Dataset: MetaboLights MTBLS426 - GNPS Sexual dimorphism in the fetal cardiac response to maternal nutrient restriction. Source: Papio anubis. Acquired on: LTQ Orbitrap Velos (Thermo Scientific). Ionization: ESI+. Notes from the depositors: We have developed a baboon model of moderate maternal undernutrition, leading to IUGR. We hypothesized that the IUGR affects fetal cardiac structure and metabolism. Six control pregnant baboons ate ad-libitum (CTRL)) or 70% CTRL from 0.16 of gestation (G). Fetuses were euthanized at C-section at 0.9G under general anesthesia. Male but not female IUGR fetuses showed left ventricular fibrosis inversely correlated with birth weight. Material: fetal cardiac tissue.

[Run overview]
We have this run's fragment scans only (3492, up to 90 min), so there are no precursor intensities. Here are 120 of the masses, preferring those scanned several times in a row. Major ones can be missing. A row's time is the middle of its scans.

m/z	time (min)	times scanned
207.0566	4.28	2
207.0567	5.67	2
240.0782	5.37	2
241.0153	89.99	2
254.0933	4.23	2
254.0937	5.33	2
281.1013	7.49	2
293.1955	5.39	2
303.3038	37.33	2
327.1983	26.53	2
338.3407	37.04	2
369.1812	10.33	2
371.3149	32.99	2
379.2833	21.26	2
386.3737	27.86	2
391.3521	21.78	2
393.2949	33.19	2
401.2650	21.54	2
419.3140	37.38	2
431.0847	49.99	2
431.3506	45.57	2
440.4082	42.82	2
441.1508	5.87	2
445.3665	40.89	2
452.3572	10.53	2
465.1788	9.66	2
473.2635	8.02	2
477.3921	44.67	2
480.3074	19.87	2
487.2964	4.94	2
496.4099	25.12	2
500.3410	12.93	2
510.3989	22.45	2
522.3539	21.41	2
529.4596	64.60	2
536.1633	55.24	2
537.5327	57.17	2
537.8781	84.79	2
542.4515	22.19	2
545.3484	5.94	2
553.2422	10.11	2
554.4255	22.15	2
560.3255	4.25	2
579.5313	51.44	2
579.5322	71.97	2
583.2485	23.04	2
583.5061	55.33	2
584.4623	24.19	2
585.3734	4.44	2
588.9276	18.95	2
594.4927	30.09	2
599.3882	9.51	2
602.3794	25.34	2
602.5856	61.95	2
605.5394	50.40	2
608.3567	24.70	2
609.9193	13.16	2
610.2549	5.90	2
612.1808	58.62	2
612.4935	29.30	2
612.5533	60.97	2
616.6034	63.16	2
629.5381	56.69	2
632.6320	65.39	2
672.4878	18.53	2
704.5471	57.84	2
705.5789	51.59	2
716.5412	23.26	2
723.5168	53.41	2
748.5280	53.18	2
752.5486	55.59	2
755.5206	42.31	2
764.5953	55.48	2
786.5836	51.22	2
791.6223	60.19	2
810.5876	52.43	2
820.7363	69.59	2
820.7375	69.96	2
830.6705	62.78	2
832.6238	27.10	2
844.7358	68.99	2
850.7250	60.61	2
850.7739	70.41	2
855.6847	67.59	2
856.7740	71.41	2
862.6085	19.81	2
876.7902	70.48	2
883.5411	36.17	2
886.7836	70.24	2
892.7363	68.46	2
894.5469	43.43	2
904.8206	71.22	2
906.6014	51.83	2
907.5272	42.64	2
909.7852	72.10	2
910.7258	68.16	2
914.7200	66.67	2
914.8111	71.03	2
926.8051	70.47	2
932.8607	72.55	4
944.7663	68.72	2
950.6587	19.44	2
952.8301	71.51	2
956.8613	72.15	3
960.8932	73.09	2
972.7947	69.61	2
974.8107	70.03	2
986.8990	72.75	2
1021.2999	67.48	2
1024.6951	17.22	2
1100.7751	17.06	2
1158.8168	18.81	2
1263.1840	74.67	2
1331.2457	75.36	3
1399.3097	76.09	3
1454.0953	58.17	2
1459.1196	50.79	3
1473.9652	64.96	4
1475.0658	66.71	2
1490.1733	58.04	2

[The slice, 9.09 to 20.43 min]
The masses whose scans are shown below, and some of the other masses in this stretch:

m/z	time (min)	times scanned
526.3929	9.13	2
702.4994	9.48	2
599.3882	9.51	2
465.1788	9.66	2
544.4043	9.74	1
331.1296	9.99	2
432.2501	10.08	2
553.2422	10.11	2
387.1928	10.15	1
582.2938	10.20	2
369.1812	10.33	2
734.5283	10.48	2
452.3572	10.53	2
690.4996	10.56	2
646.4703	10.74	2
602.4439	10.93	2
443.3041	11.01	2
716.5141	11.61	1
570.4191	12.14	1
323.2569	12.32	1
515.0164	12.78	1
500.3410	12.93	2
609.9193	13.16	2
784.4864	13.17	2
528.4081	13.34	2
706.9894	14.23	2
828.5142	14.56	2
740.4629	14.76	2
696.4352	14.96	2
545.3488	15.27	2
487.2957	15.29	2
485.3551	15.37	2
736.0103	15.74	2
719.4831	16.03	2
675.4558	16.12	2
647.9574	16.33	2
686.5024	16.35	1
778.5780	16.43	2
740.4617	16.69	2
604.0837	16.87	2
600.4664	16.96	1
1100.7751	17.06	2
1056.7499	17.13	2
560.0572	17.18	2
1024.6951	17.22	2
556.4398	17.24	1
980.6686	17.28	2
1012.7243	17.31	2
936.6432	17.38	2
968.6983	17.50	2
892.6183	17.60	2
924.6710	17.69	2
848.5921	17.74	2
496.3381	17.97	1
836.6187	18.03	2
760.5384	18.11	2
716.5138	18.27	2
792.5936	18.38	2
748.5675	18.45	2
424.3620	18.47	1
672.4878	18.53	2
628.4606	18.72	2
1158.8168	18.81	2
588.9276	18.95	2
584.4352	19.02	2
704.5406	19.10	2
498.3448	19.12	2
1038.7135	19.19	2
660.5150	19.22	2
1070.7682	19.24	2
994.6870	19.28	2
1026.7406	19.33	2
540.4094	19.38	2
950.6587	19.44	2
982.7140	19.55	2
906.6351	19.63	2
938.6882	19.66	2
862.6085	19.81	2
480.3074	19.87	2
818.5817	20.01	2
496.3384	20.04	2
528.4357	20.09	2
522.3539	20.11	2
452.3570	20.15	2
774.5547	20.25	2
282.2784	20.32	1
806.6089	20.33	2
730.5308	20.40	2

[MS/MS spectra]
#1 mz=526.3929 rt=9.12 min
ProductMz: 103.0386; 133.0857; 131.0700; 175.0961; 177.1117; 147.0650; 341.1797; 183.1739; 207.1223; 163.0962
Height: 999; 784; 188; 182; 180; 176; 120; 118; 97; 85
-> Ion C26H56NO9+, likely [M+NH4]+ of C26H52O9; structure open. Class: Carboxylic acids and derivatives.
Assigned peaks:
  m/z 103.0386 C4H7O3+
  m/z 131.0700 C6H11O3+
  m/z 133.0857 C6H13O3+
  m/z 147.0650 C6H11O4+
  m/z 163.0962 C7H15O4+
  m/z 175.0961 C8H15O4+
  m/z 177.1117 C8H17O4+
  m/z 183.1739 C12H23O+
  m/z 207.1223 C9H19O5+
  m/z 341.1797 C14H29O9+

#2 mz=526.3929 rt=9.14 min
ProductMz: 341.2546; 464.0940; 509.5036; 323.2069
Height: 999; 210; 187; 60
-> The ion is C26H56NO9+. A better scan would help confirm this.

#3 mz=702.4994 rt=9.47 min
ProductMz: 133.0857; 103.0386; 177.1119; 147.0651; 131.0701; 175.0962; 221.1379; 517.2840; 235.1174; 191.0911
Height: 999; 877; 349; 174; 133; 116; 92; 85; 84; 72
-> Ion C34H72NO13+, likely [M+NH4]+ of C34H68O13; structure open. Class: Carboxylic acids and derivatives.
Structure candidates for C34H68O13 [M+NH4]+, most likely first:
  CCCCCCCCOCCOCCOCCOCCOCCOCCOCCOCCOCCOCCOCC(=O)OC(C)(C)C (0.19)
  CCCCCCCCCCCCOCCOCCOCCOCCOCCOCCOCCOCCOCCOCCOCC(=O)O (0.10)
  CCCCCCCCCCCCOC(=O)COCCOCCOCCOCCOCCOCCOCCOCCOCCOCCO (in silico) (0.03)
  not listed (0.68)
Assigned peaks:
  m/z 103.0386 C4H7O3+
  m/z 131.0701 C6H11O3+
  m/z 133.0857 C6H13O3+
  m/z 147.0651 C6H11O4+
  m/z 175.0962 C8H15O4+
  m/z 177.1119 C8H17O4+
  m/z 191.0911 C8H15O5+
  m/z 221.1379 C10H21O5+
  m/z 235.1174 C10H19O6+
  m/z 517.2840 C22H45O13+

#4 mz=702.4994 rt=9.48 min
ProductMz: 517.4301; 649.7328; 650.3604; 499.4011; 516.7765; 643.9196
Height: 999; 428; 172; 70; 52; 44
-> The ion is C34H72NO13+. A better scan would help confirm this.

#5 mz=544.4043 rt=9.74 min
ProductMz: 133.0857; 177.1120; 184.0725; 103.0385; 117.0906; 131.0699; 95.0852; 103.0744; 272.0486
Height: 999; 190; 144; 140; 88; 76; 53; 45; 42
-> By mass alone: 103.0385 C4H7O3+, 95.0852 C7H11+. No formula scored well. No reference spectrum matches.

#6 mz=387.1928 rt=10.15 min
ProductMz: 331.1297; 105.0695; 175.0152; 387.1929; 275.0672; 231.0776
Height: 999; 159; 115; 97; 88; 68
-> Precursor loses C4H8 to 331.1297. By mass alone: 105.0695 C8H9+. No formula scored well. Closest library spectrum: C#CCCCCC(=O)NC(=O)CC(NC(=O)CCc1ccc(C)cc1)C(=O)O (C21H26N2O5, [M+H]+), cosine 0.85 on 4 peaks; too weak to name it.

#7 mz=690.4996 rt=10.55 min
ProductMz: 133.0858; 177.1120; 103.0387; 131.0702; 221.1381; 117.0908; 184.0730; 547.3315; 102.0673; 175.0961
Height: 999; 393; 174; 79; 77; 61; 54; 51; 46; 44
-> [M+NH4]+ of C33H68O13; best candidate, uncertain: CCCCCCCCCOCCOCCOCCOCCOCCOCCOCCOCCOCCOCCOCCOCCO.
Structure candidates for C33H68O13 [M+NH4]+, most likely first:
  CCCCCCCCCOCCOCCOCCOCCOCCOCCOCCOCCOCCOCCOCCOCCO (0.66)
  not listed (0.34)
Assigned peaks:
  m/z 103.0387 C4H7O3+
  m/z 117.0908 C6H13O2+
  m/z 131.0702 C6H11O3+
  m/z 133.0858 C6H13O3+
  m/z 175.0961 C8H15O4+
  m/z 177.1120 C8H17O4+
  m/z 221.1381 C10H21O5+
  m/z 547.3315 C24H51O13+

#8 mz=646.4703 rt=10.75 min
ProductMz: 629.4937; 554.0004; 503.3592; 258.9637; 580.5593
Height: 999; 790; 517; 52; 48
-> Tentative composition C31H68NO12+. A better scan would help confirm this. Much of the strong signal is not assigned to this ion.

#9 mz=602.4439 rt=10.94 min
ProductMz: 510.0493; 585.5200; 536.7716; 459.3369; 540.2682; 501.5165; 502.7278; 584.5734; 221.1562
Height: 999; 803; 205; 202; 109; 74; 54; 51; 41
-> Tentative composition C29H64NO11+. A better scan would help confirm this. Much of the strong signal is not assigned to this ion.

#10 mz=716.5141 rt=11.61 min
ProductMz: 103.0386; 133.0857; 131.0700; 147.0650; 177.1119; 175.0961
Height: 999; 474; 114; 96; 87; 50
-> Ion C35H74NO13+, likely [M+NH4]+ of C35H70O13; structure open. Class: Carboxylic acids and derivatives.
Structure candidates for C35H70O13 [M+NH4]+, most likely first:
  CCCCCCCCCCCCCOCCOCCOCCOCCOCCOCCOCCOCCOCCOCCOCC(=O)O (0.18)
  CCCCCCCCCCCCCOC(=O)COCCOCCOCCOCCOCCOCCOCCOCCOCCOCCO (in silico) (0.04)
  CCCCCCCCCOCCOCCOCCOCCOCCOCCOCCOCCOCCOCCOCC(=O)OC(C)(C)C (in silico) (0.03)
  not listed (0.75)
Assigned peaks:
  m/z 103.0386 C4H7O3+
  m/z 131.0700 C6H11O3+
  m/z 133.0857 C6H13O3+
  m/z 147.0650 C6H11O4+
  m/z 175.0961 C8H15O4+
  m/z 177.1119 C8H17O4+

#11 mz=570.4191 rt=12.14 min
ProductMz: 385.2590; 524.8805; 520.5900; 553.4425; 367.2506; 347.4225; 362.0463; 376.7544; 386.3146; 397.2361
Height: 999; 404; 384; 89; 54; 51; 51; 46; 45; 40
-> Tentative composition C28H60NO10+. A better scan would help confirm this. Much of the strong signal is not assigned to this ion.

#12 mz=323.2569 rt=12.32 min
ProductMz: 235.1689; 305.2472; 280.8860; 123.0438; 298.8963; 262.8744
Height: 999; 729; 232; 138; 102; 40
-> Tentative composition C20H35O3+.
Assigned peaks:
  m/z 123.0438 C7H7O2+
  m/z 235.1689 C15H23O2+
  m/z 305.2472 C20H33O2+

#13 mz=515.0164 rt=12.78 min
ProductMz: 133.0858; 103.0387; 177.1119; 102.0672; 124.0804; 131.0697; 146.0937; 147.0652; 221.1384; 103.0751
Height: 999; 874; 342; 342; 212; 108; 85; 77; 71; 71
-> By mass alone: 103.0387 C4H7O3+. Ranked ion formulas (unconfirmed): C12H21O18P2+ 0.23. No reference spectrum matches.

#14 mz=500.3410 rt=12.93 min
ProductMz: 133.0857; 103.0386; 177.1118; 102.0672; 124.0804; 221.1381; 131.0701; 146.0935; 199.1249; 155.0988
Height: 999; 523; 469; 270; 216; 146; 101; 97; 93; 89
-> By mass alone: 103.0386 C4H7O3+. Ranked ion formulas (unconfirmed): C23H50NO10+ 0.15. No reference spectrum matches.

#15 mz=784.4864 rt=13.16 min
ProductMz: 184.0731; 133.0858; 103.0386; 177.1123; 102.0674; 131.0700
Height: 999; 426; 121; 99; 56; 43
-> Level 4: C45H71NO8P+.
Assigned peaks:
  m/z 103.0386 C4H7O3+
  m/z 131.0700 C6H11O3+
  m/z 184.0731 C5H15NO4P+

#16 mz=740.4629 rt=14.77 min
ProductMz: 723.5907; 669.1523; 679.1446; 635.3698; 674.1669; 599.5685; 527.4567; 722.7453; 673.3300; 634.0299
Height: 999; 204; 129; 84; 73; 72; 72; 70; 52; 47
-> Tentative composition C32H70NO17+. A better scan would help confirm this. Much of the strong signal is not assigned to this ion.

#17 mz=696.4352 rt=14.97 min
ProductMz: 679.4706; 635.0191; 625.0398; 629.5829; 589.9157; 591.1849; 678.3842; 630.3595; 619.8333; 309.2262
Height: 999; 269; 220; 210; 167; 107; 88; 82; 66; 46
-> Tentative composition C30H66NO16+. A better scan would help confirm this. Much of the strong signal is not assigned to this ion.

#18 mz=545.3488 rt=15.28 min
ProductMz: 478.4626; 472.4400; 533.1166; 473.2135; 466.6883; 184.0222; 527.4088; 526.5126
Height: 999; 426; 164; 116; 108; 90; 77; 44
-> Tentative composition C31H50N2O4P+. This ion alone may not settle the call. Much of the strong signal is not assigned to this ion.

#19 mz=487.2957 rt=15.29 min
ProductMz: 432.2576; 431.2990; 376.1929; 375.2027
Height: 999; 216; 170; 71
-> Ion C29H44O4P+, likely [M+H]+ of C29H43O4P; structure open. A better scan would help confirm this.
Structure candidates for C29H43O4P [M+H]+, most likely first:
  CC(C)(C)c1cc2c(c(C(C)(C)C)c1)OP(=O)(O)Oc1c(cc(C(C)(C)C)cc1C(C)(C)C)C2 (0.43)
  CC(C)(C)c1ccc2c(C(C)(C)C)c1Cc1c(C(C)(C)C)ccc(c1C(C)(C)C)OP(=O)(O)O2 (0.03)
  COP1(=O)Oc2c(cc(C(C)(C)C)cc2C(C)(C)C)-c2cc(C(C)(C)C)cc(C(C)(C)C)c2O1 (0.03)
  CC(C)(C)c1cc2c(c(C(C)(C)C)c1)Cc1c(cc(C(C)(C)C)cc1C(C)(C)C)OP(=O)(O)O2 (0.03)
  not listed (0.48)

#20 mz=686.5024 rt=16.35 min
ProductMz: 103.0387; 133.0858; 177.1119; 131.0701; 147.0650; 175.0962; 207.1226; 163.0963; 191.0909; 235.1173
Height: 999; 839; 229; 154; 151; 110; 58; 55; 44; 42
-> Ion C34H72NO12+, likely [M+NH4]+ of C34H68O12; structure open. Class: Carboxylic acids and derivatives.
Structure candidates for C34H68O12 [M+NH4]+, most likely first:
  CCCCCCCCCCCCCCOCCOCCOCCOCCOCCOCCOCCOCCOCCOCC(=O)O (0.24)
  CCCCCCCCCCOCCOCCOCCOCCOCCOCCOCCOCCOCCOCC(=O)OC(C)(C)C (0.12)
  CCCCCCCCCCCCCCOC(=O)COCCOCCOCCOCCOCCOCCOCCOCCOCCO (in silico) (0.04)
  not listed (0.60)
Assigned peaks:
  m/z 103.0387 C4H7O3+
  m/z 131.0701 C6H11O3+
  m/z 133.0858 C6H13O3+
  m/z 147.0650 C6H11O4+
  m/z 163.0963 C7H15O4+
  m/z 175.0962 C8H15O4+
  m/z 177.1119 C8H17O4+
  m/z 191.0909 C8H15O5+
  m/z 207.1226 C9H19O5+
  m/z 235.1173 C10H19O6+

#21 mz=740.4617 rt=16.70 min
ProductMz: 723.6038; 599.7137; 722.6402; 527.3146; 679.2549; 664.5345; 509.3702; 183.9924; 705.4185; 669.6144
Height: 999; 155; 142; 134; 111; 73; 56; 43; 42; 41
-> Tentative composition C32H70NO17+. A better scan would help confirm this. Much of the strong signal is not assigned to this ion.

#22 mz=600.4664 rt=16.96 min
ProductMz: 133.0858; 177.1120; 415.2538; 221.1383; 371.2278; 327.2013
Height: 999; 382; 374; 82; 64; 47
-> Likely Polidocanol, CCCCCCCCCCCCOCCOCCOCCOCCOCCOCCOCCOCCOCCO or a close isomer (C30H62O10, [M+NH4]+). Class: Organooxygen compounds.
Assigned peaks:
  m/z 133.0858 C6H13O3+
  m/z 177.1120 C8H17O4+
  m/z 221.1383 C10H21O5+
  m/z 327.2013 C14H31O8+
  m/z 371.2278 C16H35O9+
  m/z 415.2538 C18H39O10+

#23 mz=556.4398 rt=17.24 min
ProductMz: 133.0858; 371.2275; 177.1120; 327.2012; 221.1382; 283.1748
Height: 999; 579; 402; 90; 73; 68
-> Tentatively Octaethylene glycol monododecyl ether, CCCCCCCCCCCCOCCOCCOCCOCCOCCOCCOCCOCCO or a related isomer (C28H58O9, [M+NH4]+). Class: Organooxygen compounds.
Assigned peaks:
  m/z 133.0858 C6H13O3+
  m/z 177.1120 C8H17O4+
  m/z 221.1382 C10H21O5+
  m/z 283.1748 C12H27O7+
  m/z 327.2012 C14H31O8+
  m/z 371.2275 C16H35O9+

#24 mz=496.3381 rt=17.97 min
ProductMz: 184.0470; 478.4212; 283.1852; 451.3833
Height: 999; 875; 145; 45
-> Tentative composition C24H51NO7P+. This ion alone may not settle the call.

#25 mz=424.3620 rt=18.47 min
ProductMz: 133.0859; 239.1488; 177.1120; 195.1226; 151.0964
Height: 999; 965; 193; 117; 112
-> Likely Laureth-5, CCCCCCCCCCCCOCCOCCOCCOCCOCCO or a close isomer (C22H46O6, [M+NH4]+). Class: Organooxygen compounds.
Structure candidates for C22H46O6 [M+NH4]+, most likely first:
  Laureth-5, CCCCCCCCCCCCOCCOCCOCCOCCOCCO (0.44)
  CCCCCCCCCCC(C)OCCOCCOCCOCCOCCO (0.17)
  CCCCCCCCCC(CC)OCCOCCOCCOCCOCCO (0.04)
  CCCCCCCC(CCCC)OCCOCCOCCOCCOCCO (0.03)
  not listed (0.32)
Assigned peaks:
  m/z 151.0964 C6H15O4+
  m/z 195.1226 C8H19O5+
  m/z 239.1488 C10H23O6+

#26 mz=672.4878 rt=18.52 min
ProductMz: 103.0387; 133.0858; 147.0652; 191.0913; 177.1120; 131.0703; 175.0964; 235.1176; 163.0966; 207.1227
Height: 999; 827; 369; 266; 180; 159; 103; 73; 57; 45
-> Ion C33H70NO12+, likely [M+NH4]+ of C33H66O12; structure open. Class: Carboxylic acids and derivatives.
Structure candidates for C33H66O12 [M+NH4]+, most likely first:
  CCCCCCCCCCCCCOCCOCCOCCOCCOCCOCCOCCOCCOCCOCC(=O)O (0.20)
  CCCCCCCCCCCCCOC(=O)COCCOCCOCCOCCOCCOCCOCCOCCOCCO (in silico) (0.04)
  not listed (0.76)
Assigned peaks:
  m/z 103.0387 C4H7O3+
  m/z 131.0703 C6H11O3+
  m/z 133.0858 C6H13O3+
  m/z 147.0652 C6H11O4+
  m/z 163.0966 C7H15O4+
  m/z 175.0964 C8H15O4+
  m/z 177.1120 C8H17O4+
  m/z 191.0913 C8H15O5+
  m/z 207.1227 C9H19O5+
  m/z 235.1176 C10H19O6+

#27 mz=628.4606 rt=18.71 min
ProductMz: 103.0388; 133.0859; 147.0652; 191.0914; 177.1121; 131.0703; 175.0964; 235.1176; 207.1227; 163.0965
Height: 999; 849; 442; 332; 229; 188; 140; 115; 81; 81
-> Ion C31H66NO11+, likely [M+NH4]+ of C31H62O11; structure open. Class: Carboxylic acids and derivatives.
Structure candidates for C31H62O11 [M+NH4]+, most likely first:
  CCCCCCCCCCCCCOCCOCCOCCOCCOCCOCCOCCOCCOCC(=O)O (0.11)
  not listed (0.89)
Assigned peaks:
  m/z 103.0388 C4H7O3+
  m/z 131.0703 C6H11O3+
  m/z 133.0859 C6H13O3+
  m/z 147.0652 C6H11O4+
  m/z 163.0965 C7H15O4+
  m/z 175.0964 C8H15O4+
  m/z 177.1121 C8H17O4+
  m/z 191.0914 C8H15O5+
  m/z 207.1227 C9H19O5+
  m/z 235.1176 C10H19O6+

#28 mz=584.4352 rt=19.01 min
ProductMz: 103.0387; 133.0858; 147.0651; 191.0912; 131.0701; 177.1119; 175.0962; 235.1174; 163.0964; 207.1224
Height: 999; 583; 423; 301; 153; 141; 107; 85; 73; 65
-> Ion C29H62NO10+, likely [M+NH4]+ of C29H58O10; structure open. Class: Carboxylic acids and derivatives.
Structure candidates for C29H58O10 [M+NH4]+, most likely first:
  CCCCCCCCCCCCCOCCOCCOCCOCCOCCOCCOCCOCC(=O)O (0.12)
  not listed (0.88)
Assigned peaks:
  m/z 103.0387 C4H7O3+
  m/z 131.0701 C6H11O3+
  m/z 133.0858 C6H13O3+
  m/z 147.0651 C6H11O4+
  m/z 163.0964 C7H15O4+
  m/z 175.0962 C8H15O4+
  m/z 177.1119 C8H17O4+
  m/z 191.0912 C8H15O5+
  m/z 207.1224 C9H19O5+
  m/z 235.1174 C10H19O6+

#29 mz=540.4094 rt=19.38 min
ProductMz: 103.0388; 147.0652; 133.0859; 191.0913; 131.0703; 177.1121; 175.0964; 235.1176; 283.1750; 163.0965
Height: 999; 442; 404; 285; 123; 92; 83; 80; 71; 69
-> Ion C27H58NO9+, likely [M+NH4]+ of C27H54O9; structure open. Class: Carboxylic acids and derivatives.
Assigned peaks:
  m/z 103.0388 C4H7O3+
  m/z 131.0703 C6H11O3+
  m/z 133.0859 C6H13O3+
  m/z 147.0652 C6H11O4+
  m/z 163.0965 C7H15O4+
  m/z 175.0964 C8H15O4+
  m/z 177.1121 C8H17O4+
  m/z 191.0913 C8H15O5+
  m/z 235.1176 C10H19O6+
  m/z 283.1750 C12H27O7+

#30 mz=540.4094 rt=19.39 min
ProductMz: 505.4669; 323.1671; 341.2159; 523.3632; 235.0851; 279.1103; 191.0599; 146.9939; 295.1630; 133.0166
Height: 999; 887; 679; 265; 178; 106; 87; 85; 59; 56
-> The ion is C27H58NO9+. A better scan would help confirm this. Much of the strong signal is not assigned to this ion.

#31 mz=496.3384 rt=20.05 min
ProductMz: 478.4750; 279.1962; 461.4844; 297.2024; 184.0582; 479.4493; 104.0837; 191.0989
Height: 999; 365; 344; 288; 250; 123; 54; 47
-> The ion is C24H51NO7P+. A better scan would help confirm this. Much of the strong signal is not assigned to this ion.

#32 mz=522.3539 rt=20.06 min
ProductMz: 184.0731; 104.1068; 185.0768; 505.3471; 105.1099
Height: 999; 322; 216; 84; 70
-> Lipid: LPC 18:1 (C26H52NO7P, [M+H]+).
Assigned peaks:
  m/z 104.1068 C5H14NO+
  m/z 184.0731 C5H15NO4P+

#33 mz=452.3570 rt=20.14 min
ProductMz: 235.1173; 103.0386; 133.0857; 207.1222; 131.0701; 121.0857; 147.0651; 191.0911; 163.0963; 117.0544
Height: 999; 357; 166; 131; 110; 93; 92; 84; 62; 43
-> Ion C23H50NO7+, likely [M+NH4]+ of C23H46O7; structure open.
Structure candidates for C23H46O7 [M+NH4]+, most likely first:
  CCCCCCCCCCCCCOC(=O)COCCOCCOCCOCCO (0.10)
  CCCCCCCCCCCCCOCCOCCOCCOCCOCC(=O)O (0.03)
  not listed (0.87)
Assigned peaks:
  m/z 103.0386 C4H7O3+
  m/z 117.0544 C5H9O3+
  m/z 121.0857 C5H13O3+
  m/z 131.0701 C6H11O3+
  m/z 133.0857 C6H13O3+
  m/z 147.0651 C6H11O4+
  m/z 163.0963 C7H15O4+
  m/z 191.0911 C8H15O5+
  m/z 207.1222 C9H19O5+
  m/z 235.1173 C10H19O6+

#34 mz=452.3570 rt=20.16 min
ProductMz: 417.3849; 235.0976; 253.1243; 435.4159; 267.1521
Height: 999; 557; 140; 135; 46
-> The ion is C23H50NO7+. A better scan would help confirm this. Much of the strong signal is not assigned to this ion.

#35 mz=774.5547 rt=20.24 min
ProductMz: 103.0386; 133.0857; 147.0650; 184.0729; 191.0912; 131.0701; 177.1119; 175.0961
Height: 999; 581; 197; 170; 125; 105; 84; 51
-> Ion C38H80NO14+, likely [M+NH4]+ of C38H76O14; structure open. Class: Carboxylic acids and derivatives.
Structure candidates for C38H76O14 [M+NH4]+, most likely first:
  CCCCCCCCCCCCCCOCCOCCOCCOCCOCCOCCOCCOCCOCCOCCOCCOCC(=O)O (0.23)
  CCCCCCCCCCOCCOCCOCCOCCOCCOCCOCCOCCOCCOCCOCCOCC(=O)OC(C)(C)C (0.14)
  CCCCCCCCCCCCCCOC(=O)COCCOCCOCCOCCOCCOCCOCCOCCOCCOCCOCCO (in silico) (0.05)
  not listed (0.58)
Assigned peaks:
  m/z 103.0386 C4H7O3+
  m/z 131.0701 C6H11O3+
  m/z 133.0857 C6H13O3+
  m/z 147.0650 C6H11O4+
  m/z 175.0961 C8H15O4+
  m/z 177.1119 C8H17O4+
  m/z 191.0912 C8H15O5+

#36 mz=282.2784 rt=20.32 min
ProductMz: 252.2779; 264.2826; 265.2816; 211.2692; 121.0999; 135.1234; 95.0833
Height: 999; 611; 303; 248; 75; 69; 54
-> Tentative composition C18H36NO+. Much of the strong signal is not assigned to this ion.

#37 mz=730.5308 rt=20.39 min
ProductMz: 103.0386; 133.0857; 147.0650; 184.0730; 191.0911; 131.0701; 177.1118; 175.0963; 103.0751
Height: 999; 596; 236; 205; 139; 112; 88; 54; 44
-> Ion C36H76NO13+, likely [M+NH4]+ of C36H72O13; structure open. Class: Carboxylic acids and derivatives.
Structure candidates for C36H72O13 [M+NH4]+, most likely first:
  CCCCCCCCCCCCCCOCCOCCOCCOCCOCCOCCOCCOCCOCCOCCOCC(=O)O (0.21)
  CCCCCCCCCCOCCOCCOCCOCCOCCOCCOCCOCCOCCOCCOCC(=O)OC(C)(C)C (0.16)
  CCCCCCCCCCCCCCOC(=O)COCCOCCOCCOCCOCCOCCOCCOCCOCCOCCO (in silico) (0.03)
  not listed (0.60)
Assigned peaks:
  m/z 103.0386 C4H7O3+
  m/z 103.0751 C5H11O2+
  m/z 131.0701 C6H11O3+
  m/z 133.0857 C6H13O3+
  m/z 147.0650 C6H11O4+
  m/z 175.0963 C8H15O4+
  m/z 177.1118 C8H17O4+
  m/z 191.0911 C8H15O5+

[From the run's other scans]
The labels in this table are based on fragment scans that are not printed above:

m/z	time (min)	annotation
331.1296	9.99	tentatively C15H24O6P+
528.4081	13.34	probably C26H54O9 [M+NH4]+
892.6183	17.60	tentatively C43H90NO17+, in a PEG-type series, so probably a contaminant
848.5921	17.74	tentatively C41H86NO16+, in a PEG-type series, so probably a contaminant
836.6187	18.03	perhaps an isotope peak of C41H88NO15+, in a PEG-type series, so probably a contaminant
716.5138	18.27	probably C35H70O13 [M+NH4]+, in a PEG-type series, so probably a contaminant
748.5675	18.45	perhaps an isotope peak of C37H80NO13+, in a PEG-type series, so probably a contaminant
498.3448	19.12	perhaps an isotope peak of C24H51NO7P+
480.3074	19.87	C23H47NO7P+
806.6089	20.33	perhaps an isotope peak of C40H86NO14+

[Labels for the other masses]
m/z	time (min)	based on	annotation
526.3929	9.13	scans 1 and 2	probably C26H52O9 [M+NH4]+, in a PEG-type series, so probably a contaminant
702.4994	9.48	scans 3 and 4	probably C34H68O13 [M+NH4]+, in a PEG-type series, so probably a contaminant
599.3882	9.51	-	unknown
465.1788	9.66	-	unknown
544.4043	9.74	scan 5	unknown
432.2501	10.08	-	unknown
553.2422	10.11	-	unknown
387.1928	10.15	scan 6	unknown
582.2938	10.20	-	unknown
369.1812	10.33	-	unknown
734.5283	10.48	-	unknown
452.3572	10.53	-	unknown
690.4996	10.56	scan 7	tentatively CCCCCCCCCOCCOCCOCCOCCOCCOCCOCCOCCOCCOCCOCCOCCO, C33H68O13 [M+NH4]+, usually a lab contaminant
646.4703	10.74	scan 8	tentatively C31H68NO12+ (the spectrum may be mixed)
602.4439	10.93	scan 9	tentatively C29H64NO11+ (the spectrum may be mixed)
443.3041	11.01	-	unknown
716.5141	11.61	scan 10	probably C35H70O13 [M+NH4]+, in a PEG-type series, so probably a contaminant
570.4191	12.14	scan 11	tentatively C28H60NO10+ (the spectrum may be mixed), in a PEG-type series, so probably a contaminant
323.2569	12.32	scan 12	tentatively C20H35O3+
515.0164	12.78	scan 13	unknown
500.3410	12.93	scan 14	unknown
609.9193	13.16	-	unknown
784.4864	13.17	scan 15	C45H71NO8P+, in a PEG-type series, so probably a contaminant
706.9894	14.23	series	probably a PEG-type polymer or detergent, in a series with steps of C2H4O
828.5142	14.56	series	probably a PEG-type polymer or detergent, in a series with steps of C2H4O
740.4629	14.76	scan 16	tentatively C32H70NO17+ (the spectrum may be mixed), in a PEG-type series, so probably a contaminant
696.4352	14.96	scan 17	tentatively C30H66NO16+ (the spectrum may be mixed), in a PEG-type series, so probably a contaminant
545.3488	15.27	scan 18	tentatively C31H50N2O4P+ (the spectrum may be mixed)
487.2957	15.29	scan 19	probably C29H43O4P [M+H]+
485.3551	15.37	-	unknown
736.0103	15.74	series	probably a PEG-type polymer or detergent, in a series with steps of C2H4O
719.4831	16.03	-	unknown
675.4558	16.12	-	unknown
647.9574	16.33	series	probably a PEG-type polymer or detergent, in a series with steps of C2H4O
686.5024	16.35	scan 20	probably C34H68O12 [M+NH4]+
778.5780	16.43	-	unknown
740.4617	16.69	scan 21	tentatively C32H70NO17+ (the spectrum may be mixed), in a PEG-type series, so probably a contaminant
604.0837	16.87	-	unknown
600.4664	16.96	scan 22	likely Polidocanol or an isomer, C30H62O10 [M+NH4]+, usually a lab contaminant
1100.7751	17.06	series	probably a PEG-type polymer or detergent, in a series with steps of C2H4O
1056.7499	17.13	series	probably a PEG-type polymer or detergent, in a series with steps of C2H4O
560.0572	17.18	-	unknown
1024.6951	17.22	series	probably a PEG-type polymer or detergent, in a series with steps of C2H4O
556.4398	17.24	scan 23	tentatively Octaethylene glycol monododecyl ether or an isomer, C28H58O9 [M+NH4]+, usually a lab contaminant
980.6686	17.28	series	probably a PEG-type polymer or detergent, in a series with steps of C2H4O
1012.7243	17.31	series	probably a PEG-type polymer or detergent, in a series with steps of C2H4O
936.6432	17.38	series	probably a PEG-type polymer or detergent, in a series with steps of C2H4O
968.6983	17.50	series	probably a PEG-type polymer or detergent, in a series with steps of C2H4O
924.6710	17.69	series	probably a PEG-type polymer or detergent, in a series with steps of C2H4O
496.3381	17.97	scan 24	tentatively C24H51NO7P+
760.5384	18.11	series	probably a PEG-type polymer or detergent, in a series with steps of C2H4O
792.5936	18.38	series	probably a PEG-type polymer or detergent, in a series with steps of C2H4O
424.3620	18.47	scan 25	likely Laureth-5 or an isomer, C22H46O6 [M+NH4]+, usually a lab contaminant
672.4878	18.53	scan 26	probably C33H66O12 [M+NH4]+, in a PEG-type series, so probably a contaminant
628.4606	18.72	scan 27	probably C31H62O11 [M+NH4]+, in a PEG-type series, so probably a contaminant
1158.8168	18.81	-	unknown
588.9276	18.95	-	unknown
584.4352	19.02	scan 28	probably C29H58O10 [M+NH4]+, in a PEG-type series, so probably a contaminant
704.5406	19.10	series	probably a PEG-type polymer or detergent, in a series with steps of C2H4O
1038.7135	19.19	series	probably a PEG-type polymer or detergent, in a series with steps of C2H4O
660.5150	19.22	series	probably a PEG-type polymer or detergent, in a series with steps of C2H4O
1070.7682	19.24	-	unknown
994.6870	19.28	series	probably a PEG-type polymer or detergent, in a series with steps of C2H4O
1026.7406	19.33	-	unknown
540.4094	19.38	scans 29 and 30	probably C27H54O9 [M+NH4]+, in a PEG-type series, so probably a contaminant
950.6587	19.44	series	probably a PEG-type polymer or detergent, in a series with steps of C2H4O
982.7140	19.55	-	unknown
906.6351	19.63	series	probably a PEG-type polymer or detergent, in a series with steps of C2H4O
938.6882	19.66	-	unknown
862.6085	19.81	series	probably a PEG-type polymer or detergent, in a series with steps of C2H4O
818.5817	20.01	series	probably a PEG-type polymer or detergent, in a series with steps of C2H4O
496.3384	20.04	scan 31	probably C24H51NO7P+ (the spectrum may be mixed)
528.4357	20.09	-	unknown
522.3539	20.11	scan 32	LPC 18:1, C26H52NO7P [M+H]+
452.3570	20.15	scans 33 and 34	probably C23H46O7 [M+NH4]+
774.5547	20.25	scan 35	probably C38H76O14 [M+NH4]+, in a PEG-type series, so probably a contaminant
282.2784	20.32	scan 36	tentatively C18H36NO+ (the spectrum may be mixed)
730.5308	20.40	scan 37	probably C36H72O13 [M+NH4]+, in a PEG-type series, so probably a contaminant